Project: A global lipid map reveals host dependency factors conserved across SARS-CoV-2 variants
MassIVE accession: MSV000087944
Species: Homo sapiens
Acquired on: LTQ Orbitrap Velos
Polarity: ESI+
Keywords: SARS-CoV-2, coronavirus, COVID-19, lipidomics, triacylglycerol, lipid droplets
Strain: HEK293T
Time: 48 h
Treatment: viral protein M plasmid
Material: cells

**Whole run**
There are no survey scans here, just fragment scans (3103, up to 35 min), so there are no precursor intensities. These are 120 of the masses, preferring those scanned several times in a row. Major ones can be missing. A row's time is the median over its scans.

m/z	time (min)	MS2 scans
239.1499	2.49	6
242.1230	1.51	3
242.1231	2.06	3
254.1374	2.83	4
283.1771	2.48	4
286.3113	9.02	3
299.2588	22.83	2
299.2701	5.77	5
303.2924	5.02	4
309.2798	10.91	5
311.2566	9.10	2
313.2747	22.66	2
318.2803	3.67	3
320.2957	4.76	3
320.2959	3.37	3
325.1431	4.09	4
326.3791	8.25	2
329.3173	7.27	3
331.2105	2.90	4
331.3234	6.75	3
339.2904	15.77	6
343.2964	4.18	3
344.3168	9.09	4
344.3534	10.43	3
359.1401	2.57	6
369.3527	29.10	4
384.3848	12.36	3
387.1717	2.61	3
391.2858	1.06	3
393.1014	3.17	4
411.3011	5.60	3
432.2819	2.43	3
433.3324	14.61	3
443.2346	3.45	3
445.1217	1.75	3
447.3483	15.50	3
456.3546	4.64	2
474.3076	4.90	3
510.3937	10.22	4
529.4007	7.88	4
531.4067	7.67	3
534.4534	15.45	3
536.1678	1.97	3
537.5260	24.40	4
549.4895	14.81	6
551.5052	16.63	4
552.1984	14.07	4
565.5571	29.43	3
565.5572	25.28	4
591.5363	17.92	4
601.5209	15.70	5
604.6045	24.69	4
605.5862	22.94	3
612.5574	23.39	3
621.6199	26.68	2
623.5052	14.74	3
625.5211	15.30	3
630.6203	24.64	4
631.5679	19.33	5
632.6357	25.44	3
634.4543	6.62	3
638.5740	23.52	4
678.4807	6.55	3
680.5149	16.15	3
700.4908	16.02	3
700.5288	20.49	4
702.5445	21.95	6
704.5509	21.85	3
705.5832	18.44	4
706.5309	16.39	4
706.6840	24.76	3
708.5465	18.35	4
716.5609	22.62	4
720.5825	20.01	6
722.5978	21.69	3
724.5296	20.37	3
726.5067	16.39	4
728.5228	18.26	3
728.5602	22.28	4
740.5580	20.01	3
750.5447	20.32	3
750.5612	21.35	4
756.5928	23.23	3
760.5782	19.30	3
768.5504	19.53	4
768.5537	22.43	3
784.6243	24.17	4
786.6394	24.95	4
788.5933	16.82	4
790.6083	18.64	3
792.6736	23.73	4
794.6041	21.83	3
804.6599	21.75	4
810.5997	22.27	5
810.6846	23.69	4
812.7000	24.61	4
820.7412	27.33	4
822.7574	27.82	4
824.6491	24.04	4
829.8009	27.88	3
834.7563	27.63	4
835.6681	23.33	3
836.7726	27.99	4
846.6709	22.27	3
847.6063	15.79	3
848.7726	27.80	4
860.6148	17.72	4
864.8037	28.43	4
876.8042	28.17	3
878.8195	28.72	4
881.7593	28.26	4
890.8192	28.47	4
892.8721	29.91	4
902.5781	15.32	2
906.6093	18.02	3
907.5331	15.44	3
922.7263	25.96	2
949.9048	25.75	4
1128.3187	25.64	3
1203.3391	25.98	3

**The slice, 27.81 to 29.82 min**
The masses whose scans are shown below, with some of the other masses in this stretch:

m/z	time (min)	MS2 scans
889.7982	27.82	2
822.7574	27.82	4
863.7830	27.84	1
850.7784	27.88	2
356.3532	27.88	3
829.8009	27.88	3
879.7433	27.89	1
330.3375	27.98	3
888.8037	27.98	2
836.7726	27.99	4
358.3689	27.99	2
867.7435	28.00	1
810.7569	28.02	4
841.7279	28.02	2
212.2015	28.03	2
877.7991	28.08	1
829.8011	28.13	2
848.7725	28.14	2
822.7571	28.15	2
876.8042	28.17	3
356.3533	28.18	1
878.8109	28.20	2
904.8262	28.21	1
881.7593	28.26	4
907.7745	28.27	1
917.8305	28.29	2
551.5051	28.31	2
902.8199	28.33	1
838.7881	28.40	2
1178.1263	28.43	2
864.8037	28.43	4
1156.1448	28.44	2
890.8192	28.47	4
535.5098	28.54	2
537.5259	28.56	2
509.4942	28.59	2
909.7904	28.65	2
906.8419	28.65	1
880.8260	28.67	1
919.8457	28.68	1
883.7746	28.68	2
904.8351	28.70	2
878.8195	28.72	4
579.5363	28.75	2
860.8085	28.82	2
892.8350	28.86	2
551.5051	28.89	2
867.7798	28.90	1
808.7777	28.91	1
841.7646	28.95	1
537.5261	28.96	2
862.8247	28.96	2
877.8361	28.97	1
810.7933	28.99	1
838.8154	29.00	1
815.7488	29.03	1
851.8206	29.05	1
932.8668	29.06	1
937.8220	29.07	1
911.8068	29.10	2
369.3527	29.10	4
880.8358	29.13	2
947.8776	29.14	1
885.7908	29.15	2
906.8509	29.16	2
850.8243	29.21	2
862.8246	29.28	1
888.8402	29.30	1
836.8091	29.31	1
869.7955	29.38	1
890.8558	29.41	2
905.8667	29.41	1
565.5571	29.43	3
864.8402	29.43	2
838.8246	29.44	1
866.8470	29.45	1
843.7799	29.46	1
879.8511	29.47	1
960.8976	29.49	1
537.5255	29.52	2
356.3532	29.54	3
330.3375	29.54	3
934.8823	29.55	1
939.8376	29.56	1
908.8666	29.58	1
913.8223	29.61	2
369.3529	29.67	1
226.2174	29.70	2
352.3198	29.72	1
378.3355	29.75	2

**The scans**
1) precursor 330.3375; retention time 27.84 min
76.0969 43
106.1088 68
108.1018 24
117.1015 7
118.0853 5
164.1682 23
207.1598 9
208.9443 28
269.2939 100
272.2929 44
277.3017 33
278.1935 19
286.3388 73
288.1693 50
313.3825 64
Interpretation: Tentative composition C20H44NO2+. Some main peaks are unassigned, so the spectrum may be mixed.

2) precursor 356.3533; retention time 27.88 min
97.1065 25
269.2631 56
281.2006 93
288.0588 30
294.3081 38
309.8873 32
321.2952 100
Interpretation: Tentative composition C22H46NO2+. Some main peaks are unassigned, so the spectrum may be mixed.

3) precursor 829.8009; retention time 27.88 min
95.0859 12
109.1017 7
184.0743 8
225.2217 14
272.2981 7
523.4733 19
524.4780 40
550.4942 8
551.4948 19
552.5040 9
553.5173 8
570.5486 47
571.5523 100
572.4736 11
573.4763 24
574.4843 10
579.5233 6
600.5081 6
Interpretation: Fragments with one fitting formula: 109.1017 C8H13+, 95.0859 C7H11+. No confident formula. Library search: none.

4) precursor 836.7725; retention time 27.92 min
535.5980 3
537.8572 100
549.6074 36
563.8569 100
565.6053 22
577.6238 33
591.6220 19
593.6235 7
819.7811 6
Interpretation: Tentative composition C52H102NO6+. Some main peaks are unassigned, so the spectrum may be mixed.

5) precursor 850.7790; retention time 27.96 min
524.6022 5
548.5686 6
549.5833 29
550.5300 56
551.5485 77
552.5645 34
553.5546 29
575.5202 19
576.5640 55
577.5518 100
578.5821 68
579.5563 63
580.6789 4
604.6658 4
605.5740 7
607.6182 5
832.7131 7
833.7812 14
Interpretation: Tentative composition C53H102NO6+. What was isolated is the M+2 isotope of that ion.

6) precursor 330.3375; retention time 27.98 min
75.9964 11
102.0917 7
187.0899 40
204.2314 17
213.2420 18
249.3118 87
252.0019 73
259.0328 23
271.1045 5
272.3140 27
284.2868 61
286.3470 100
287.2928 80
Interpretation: Tentative composition C20H44NO2+. Some main peaks are unassigned, so the spectrum may be mixed.

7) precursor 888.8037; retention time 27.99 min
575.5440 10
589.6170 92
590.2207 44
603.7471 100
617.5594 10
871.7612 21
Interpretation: The ion is C56H106NO6+. This scan alone may not settle the call.

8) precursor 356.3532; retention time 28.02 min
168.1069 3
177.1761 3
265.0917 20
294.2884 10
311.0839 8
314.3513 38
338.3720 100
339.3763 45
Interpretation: Tentative composition C22H46NO2+. Some main peaks are unassigned, so the spectrum may be mixed.

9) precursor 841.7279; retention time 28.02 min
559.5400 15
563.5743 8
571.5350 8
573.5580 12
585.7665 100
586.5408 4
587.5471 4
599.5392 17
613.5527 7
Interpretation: The ion is C52H98NaO6+. This scan alone may not settle the call. Some main peaks are unassigned, so the spectrum may be mixed.

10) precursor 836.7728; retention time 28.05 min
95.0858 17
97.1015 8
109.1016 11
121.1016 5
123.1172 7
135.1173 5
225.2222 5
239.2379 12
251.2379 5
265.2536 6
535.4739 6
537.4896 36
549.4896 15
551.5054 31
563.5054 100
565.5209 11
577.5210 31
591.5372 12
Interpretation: Level 3: TG 49:1 | C52H98O6 | [M+NH4]+.
Assigned peaks:
m/z 591.5372 C38H71O4+
m/z 577.5210 C37H69O4+
m/z 565.5209 C36H69O4+
m/z 563.5054 C36H67O4+
m/z 551.5054 C35H67O4+
m/z 549.4896 C35H65O4+
m/z 537.4896 C34H65O4+
m/z 535.4739 C34H63O4+
m/z 265.2536 C18H33O+
m/z 251.2379 C17H31O+
m/z 239.2379 C16H31O+
m/z 225.2222 C15H29O+
m/z 135.1173 C10H15+
m/z 123.1172 C9H15+
m/z 121.1016 C9H13+
m/z 109.1016 C8H13+
m/z 97.1015 C7H13+
m/z 95.0858 C7H11+

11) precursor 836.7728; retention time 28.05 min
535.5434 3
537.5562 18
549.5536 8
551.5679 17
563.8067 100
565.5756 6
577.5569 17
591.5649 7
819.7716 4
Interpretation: Tentative composition C52H102NO6+. This scan alone may not settle the call. Some main peaks are unassigned, so the spectrum may be mixed.

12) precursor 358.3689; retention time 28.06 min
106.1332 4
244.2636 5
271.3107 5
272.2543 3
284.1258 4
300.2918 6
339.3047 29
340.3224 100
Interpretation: Tentative composition C22H48NO2+.

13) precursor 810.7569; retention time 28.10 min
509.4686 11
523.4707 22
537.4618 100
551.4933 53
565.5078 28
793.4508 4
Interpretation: The ion is C50H100NO6+.

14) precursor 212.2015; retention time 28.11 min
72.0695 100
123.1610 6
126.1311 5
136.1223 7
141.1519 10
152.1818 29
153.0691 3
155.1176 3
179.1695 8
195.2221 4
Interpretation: Likely formula C13H25NO ([M+H]+, ion C13H26NO+). Some main peaks are unassigned, so the spectrum may be mixed.

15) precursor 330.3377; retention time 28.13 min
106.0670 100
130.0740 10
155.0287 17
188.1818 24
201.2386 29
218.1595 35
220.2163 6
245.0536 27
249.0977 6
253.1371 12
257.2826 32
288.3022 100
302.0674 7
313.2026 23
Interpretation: Tentative composition C20H44NO2+. Some main peaks are unassigned, so the spectrum may be mixed.

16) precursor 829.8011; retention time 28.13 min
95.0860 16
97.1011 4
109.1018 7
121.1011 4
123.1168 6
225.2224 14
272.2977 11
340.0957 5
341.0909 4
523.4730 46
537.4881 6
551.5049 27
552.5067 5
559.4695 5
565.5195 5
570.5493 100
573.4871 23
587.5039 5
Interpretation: Fragments with one fitting formula: 123.1168 C9H15+, 109.1018 C8H13+, 95.0860 C7H11+. No confident formula. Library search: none.

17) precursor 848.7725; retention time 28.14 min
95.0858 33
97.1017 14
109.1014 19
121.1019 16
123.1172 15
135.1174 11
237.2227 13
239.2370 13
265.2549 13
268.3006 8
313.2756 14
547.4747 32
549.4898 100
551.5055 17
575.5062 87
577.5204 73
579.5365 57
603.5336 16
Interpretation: Lipid: TG 50:2 (C53H98O6, [M+NH4]+).
Assigned peaks:
m/z 579.5365 C37H71O4+
m/z 577.5204 C37H69O4+
m/z 575.5062 C37H67O4+
m/z 551.5055 C35H67O4+
m/z 549.4898 C35H65O4+
m/z 547.4747 C35H63O4+
m/z 313.2756 C19H37O3+
m/z 268.3006 C18H38N+
m/z 239.2370 C16H31O+
m/z 237.2227 C16H29O+
m/z 135.1174 C10H15+
m/z 123.1172 C9H15+
m/z 121.1019 C9H13+
m/z 109.1014 C8H13+
m/z 97.1017 C7H13+
m/z 95.0858 C7H11+

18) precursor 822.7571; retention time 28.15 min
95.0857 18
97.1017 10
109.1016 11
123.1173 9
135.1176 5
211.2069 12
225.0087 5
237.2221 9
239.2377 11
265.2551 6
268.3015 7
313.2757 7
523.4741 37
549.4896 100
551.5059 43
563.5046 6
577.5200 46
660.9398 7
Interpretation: [M+NH4]+ of TG 48:1, C51H96O6 (rule-based lipid annotation).
Assigned peaks:
m/z 577.5200 C37H69O4+
m/z 563.5046 C36H67O4+
m/z 551.5059 C35H67O4+
m/z 549.4896 C35H65O4+
m/z 523.4741 C33H63O4+
m/z 313.2757 C19H37O3+
m/z 268.3015 C18H38N+
m/z 239.2377 C16H31O+
m/z 237.2221 C16H29O+
m/z 211.2069 C14H27O+
m/z 135.1176 C10H15+
m/z 123.1173 C9H15+
m/z 109.1016 C8H13+
m/z 97.1017 C7H13+
m/z 95.0857 C7H11+

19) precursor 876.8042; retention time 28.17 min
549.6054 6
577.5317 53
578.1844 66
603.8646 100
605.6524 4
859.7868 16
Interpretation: Tentative composition C55H106NO6+. Some main peaks are unassigned, so the spectrum may be mixed.

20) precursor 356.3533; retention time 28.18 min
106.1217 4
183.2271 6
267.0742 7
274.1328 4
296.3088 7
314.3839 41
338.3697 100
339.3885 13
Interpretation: The ion is C22H46NO2+. Some main peaks are unassigned, so the spectrum may be mixed.

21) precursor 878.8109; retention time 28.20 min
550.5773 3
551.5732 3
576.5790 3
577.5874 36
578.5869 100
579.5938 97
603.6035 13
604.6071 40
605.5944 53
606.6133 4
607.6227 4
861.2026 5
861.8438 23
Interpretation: Tentative composition C55H106NO6+. What was isolated is the M+2 isotope of that ion.

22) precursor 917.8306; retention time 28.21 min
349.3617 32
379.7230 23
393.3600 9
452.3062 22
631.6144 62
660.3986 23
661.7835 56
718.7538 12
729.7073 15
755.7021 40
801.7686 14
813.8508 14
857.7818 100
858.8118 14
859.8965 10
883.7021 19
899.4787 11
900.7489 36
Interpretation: Tentative composition C57H109N2O6+. This ion alone may not settle the call.

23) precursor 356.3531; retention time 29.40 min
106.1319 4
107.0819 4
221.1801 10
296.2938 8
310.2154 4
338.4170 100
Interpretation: The ion is C22H46NO2+. Some main peaks are unassigned, so the spectrum may be mixed.

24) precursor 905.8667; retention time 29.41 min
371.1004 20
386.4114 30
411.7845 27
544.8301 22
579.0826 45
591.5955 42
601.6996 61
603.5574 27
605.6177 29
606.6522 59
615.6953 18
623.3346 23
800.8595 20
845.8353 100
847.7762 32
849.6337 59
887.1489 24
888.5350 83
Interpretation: Tentative composition C57H113N2O5+. This ion alone may not settle the call.

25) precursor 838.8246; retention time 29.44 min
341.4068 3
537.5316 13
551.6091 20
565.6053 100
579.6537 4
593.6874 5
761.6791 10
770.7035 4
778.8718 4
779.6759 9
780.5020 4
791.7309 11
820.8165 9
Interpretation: Tentative composition C53H108NO5+.

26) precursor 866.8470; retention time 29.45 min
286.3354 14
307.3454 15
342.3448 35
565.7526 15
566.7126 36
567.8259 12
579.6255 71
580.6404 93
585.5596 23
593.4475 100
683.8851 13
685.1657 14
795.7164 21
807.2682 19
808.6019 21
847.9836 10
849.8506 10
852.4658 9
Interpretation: Tentative composition C55H110NO5+. What was isolated is the M+2 isotope of that ion.

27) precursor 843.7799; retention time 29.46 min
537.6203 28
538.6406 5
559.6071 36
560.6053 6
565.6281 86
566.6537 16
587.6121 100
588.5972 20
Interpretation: Tentative composition C53H104NaO5+. This ion alone may not settle the call.

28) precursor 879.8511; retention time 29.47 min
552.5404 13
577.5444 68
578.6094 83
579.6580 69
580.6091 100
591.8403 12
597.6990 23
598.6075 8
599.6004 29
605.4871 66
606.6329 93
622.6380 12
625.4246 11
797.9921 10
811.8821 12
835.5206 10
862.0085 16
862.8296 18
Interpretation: Tentative composition C55H111N2O5+. This ion alone may not settle the call.

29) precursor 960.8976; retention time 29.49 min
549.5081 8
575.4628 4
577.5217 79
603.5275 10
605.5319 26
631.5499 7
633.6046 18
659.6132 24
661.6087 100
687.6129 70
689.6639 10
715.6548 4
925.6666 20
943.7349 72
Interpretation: The ion is C61H118NO6+.

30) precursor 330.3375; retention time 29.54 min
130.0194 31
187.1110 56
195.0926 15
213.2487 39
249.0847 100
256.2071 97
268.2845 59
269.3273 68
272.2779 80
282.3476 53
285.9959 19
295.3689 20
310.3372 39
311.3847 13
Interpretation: Tentative composition C20H44NO2+. Some main peaks are unassigned, so the spectrum may be mixed.

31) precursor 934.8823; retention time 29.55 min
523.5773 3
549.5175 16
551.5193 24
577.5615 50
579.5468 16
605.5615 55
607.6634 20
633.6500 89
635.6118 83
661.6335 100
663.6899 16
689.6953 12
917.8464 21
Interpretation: The ion is C59H116NO6+.

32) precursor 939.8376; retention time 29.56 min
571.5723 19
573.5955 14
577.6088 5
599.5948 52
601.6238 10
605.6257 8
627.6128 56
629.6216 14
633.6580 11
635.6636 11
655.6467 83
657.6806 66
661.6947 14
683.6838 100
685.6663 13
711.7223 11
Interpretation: Tentative composition C59H112NaO6+. This scan alone may not settle the call.

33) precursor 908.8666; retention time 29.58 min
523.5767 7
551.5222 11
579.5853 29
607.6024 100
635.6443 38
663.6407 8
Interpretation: The ion is C57H114NO6+.

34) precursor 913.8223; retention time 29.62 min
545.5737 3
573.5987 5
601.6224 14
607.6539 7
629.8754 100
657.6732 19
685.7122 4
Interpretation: The ion is C57H110NaO6+. This scan alone may not settle the call. Some main peaks are unassigned, so the spectrum may be mixed.

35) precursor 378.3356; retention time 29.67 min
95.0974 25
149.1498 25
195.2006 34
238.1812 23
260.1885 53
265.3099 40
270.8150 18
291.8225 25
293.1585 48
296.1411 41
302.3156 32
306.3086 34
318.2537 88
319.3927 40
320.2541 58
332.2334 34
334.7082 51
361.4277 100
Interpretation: The ion is C22H45NNaO2+. This ion alone may not settle the call. Some main peaks are unassigned, so the spectrum may be mixed.

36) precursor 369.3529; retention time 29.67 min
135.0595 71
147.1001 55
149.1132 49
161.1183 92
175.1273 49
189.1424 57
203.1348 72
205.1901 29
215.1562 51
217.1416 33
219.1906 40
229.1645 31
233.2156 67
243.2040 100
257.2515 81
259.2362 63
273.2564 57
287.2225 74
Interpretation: The ion is C27H45+. This scan alone may not settle the call. Some main peaks are unassigned, so the spectrum may be mixed.

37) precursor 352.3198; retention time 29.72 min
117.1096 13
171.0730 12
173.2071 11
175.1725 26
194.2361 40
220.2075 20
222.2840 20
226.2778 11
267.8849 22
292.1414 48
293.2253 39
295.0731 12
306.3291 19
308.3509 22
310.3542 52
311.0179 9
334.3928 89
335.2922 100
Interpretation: Tentative composition C20H43NNaO2+. This ion alone may not settle the call. Some main peaks are unassigned, so the spectrum may be mixed.

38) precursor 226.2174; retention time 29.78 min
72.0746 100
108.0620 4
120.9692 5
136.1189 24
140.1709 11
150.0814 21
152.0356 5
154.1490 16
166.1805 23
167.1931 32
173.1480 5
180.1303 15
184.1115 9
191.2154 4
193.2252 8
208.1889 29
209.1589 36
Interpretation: Tentative composition C14H28NO+. This scan alone may not settle the call. Some main peaks are unassigned, so the spectrum may be mixed.

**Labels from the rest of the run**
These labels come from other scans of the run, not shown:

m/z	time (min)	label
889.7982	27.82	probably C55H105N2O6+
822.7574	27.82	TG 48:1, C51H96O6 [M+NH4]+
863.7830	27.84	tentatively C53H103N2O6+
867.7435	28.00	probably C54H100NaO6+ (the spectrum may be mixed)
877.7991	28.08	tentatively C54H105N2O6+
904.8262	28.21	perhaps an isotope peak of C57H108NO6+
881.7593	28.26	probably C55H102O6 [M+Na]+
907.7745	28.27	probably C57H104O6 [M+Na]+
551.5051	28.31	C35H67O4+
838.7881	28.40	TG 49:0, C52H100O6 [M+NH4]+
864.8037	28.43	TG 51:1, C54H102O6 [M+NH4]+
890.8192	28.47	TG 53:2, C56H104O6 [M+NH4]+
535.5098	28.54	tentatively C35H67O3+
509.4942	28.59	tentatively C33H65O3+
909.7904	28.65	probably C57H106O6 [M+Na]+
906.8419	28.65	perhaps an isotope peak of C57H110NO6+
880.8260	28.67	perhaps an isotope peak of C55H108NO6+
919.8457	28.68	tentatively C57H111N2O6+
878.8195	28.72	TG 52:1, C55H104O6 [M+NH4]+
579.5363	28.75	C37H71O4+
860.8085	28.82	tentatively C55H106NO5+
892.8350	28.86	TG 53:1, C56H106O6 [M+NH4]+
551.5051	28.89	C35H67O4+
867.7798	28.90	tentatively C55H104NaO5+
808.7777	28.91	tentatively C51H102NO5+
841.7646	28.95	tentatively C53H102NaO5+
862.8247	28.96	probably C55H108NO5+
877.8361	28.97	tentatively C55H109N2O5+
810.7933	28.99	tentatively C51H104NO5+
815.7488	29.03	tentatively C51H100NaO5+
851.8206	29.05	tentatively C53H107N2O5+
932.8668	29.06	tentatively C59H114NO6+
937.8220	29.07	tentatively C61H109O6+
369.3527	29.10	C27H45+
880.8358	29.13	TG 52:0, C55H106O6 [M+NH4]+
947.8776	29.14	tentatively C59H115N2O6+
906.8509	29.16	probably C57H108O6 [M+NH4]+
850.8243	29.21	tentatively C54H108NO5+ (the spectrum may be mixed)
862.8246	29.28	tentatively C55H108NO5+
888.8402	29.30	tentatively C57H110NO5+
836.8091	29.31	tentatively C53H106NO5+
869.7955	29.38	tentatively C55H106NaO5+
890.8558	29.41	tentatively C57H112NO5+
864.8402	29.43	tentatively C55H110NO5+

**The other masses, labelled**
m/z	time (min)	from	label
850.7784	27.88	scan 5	perhaps an isotope peak of C53H102NO6+
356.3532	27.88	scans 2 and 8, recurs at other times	tentatively C22H46NO2+ (the spectrum may be mixed) (perhaps background, or a peak's tail)
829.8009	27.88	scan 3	unassigned
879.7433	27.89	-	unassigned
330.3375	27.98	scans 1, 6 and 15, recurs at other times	tentatively C20H44NO2+ (the spectrum may be mixed) (perhaps background, or a peak's tail)
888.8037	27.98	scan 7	probably C56H106NO6+
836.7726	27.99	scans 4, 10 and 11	TG 49:1, C52H98O6 [M+NH4]+
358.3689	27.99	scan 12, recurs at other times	tentatively C22H48NO2+ (perhaps background, or a peak's tail)
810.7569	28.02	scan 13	probably C50H100NO6+
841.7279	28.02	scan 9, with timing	probably [M+Na]+ of the molecule that gives 836.7726 (TG 49:1)
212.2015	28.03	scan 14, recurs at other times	probably C13H25NO [M+H]+ (the spectrum may be mixed) (perhaps background, or a peak's tail)
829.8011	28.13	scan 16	unassigned
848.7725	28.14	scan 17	TG 50:2, C53H98O6 [M+NH4]+
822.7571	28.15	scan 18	TG 48:1, C51H96O6 [M+NH4]+
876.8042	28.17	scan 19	tentatively C55H106NO6+ (the spectrum may be mixed)
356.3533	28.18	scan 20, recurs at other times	probably C22H46NO2+ (the spectrum may be mixed) (perhaps background, or a peak's tail)
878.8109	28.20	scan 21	perhaps an isotope peak of C55H106NO6+
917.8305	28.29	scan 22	tentatively C57H109N2O6+
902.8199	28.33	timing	probably [M+NH4]+ of the molecule that gives 907.7745 (C57H104O6)
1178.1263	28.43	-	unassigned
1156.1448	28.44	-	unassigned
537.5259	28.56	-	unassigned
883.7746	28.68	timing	probably [M+Na]+ of the molecule that gives 878.8195 (TG 52:1)
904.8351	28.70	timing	probably [M+NH4]+ of the molecule that gives 909.7904 (C57H106O6)
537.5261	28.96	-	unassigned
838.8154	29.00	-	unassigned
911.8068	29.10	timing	probably [M+Na]+ of the molecule that gives 906.8509 (C57H108O6)
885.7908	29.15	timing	probably [M+Na]+ of the molecule that gives 880.8358 (TG 52:0)
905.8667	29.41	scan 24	tentatively C57H113N2O5+
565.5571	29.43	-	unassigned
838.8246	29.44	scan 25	tentatively C53H108NO5+
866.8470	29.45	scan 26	perhaps an isotope peak of C55H110NO5+
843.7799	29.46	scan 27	tentatively C53H104NaO5+
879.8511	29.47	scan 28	tentatively C55H111N2O5+
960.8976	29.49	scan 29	probably C61H118NO6+
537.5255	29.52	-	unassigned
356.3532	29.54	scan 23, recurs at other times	probably C22H46NO2+ (the spectrum may be mixed) (perhaps background, or a peak's tail)
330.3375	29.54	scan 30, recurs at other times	tentatively C20H44NO2+ (the spectrum may be mixed) (perhaps background, or a peak's tail)
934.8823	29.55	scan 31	probably C59H116NO6+
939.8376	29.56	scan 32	tentatively C59H112NaO6+
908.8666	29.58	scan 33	probably C57H114NO6+
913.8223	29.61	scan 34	probably C57H110NaO6+ (the spectrum may be mixed)
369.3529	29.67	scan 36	probably C27H45+ (the spectrum may be mixed)
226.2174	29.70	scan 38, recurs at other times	tentatively C14H28NO+ (the spectrum may be mixed) (perhaps background, or a peak's tail)
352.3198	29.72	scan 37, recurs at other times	tentatively C20H43NNaO2+ (the spectrum may be mixed) (perhaps background, or a peak's tail)
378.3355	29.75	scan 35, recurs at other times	probably C22H45NNaO2+ (the spectrum may be mixed) (perhaps background, or a peak's tail)

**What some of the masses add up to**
- At 27.99 min, 2 masses probably come from one molecule, TG 49:1 (C52H98O6): 836.7726 [M+NH4]+ and 841.7279 [M+Na]+.
- At 28.27 min, 2 masses probably come from one molecule, C57H104O6: 907.7745 [M+Na]+ and 902.8199 [M+NH4]+.
- At 28.65 min, 2 masses probably come from one molecule, C57H106O6: 909.7904 [M+Na]+ and 904.8351 [M+NH4]+.
- At 28.72 min, 2 masses probably come from one molecule, TG 52:1 (C55H104O6): 878.8195 [M+NH4]+ and 883.7746 [M+Na]+.
- At 29.13 min, 2 masses probably come from one molecule, TG 52:0 (C55H106O6): 880.8358 [M+NH4]+ and 885.7908 [M+Na]+.
- At 29.16 min, 2 masses probably come from one molecule, C57H108O6: 906.8509 [M+NH4]+ and 911.8068 [M+Na]+.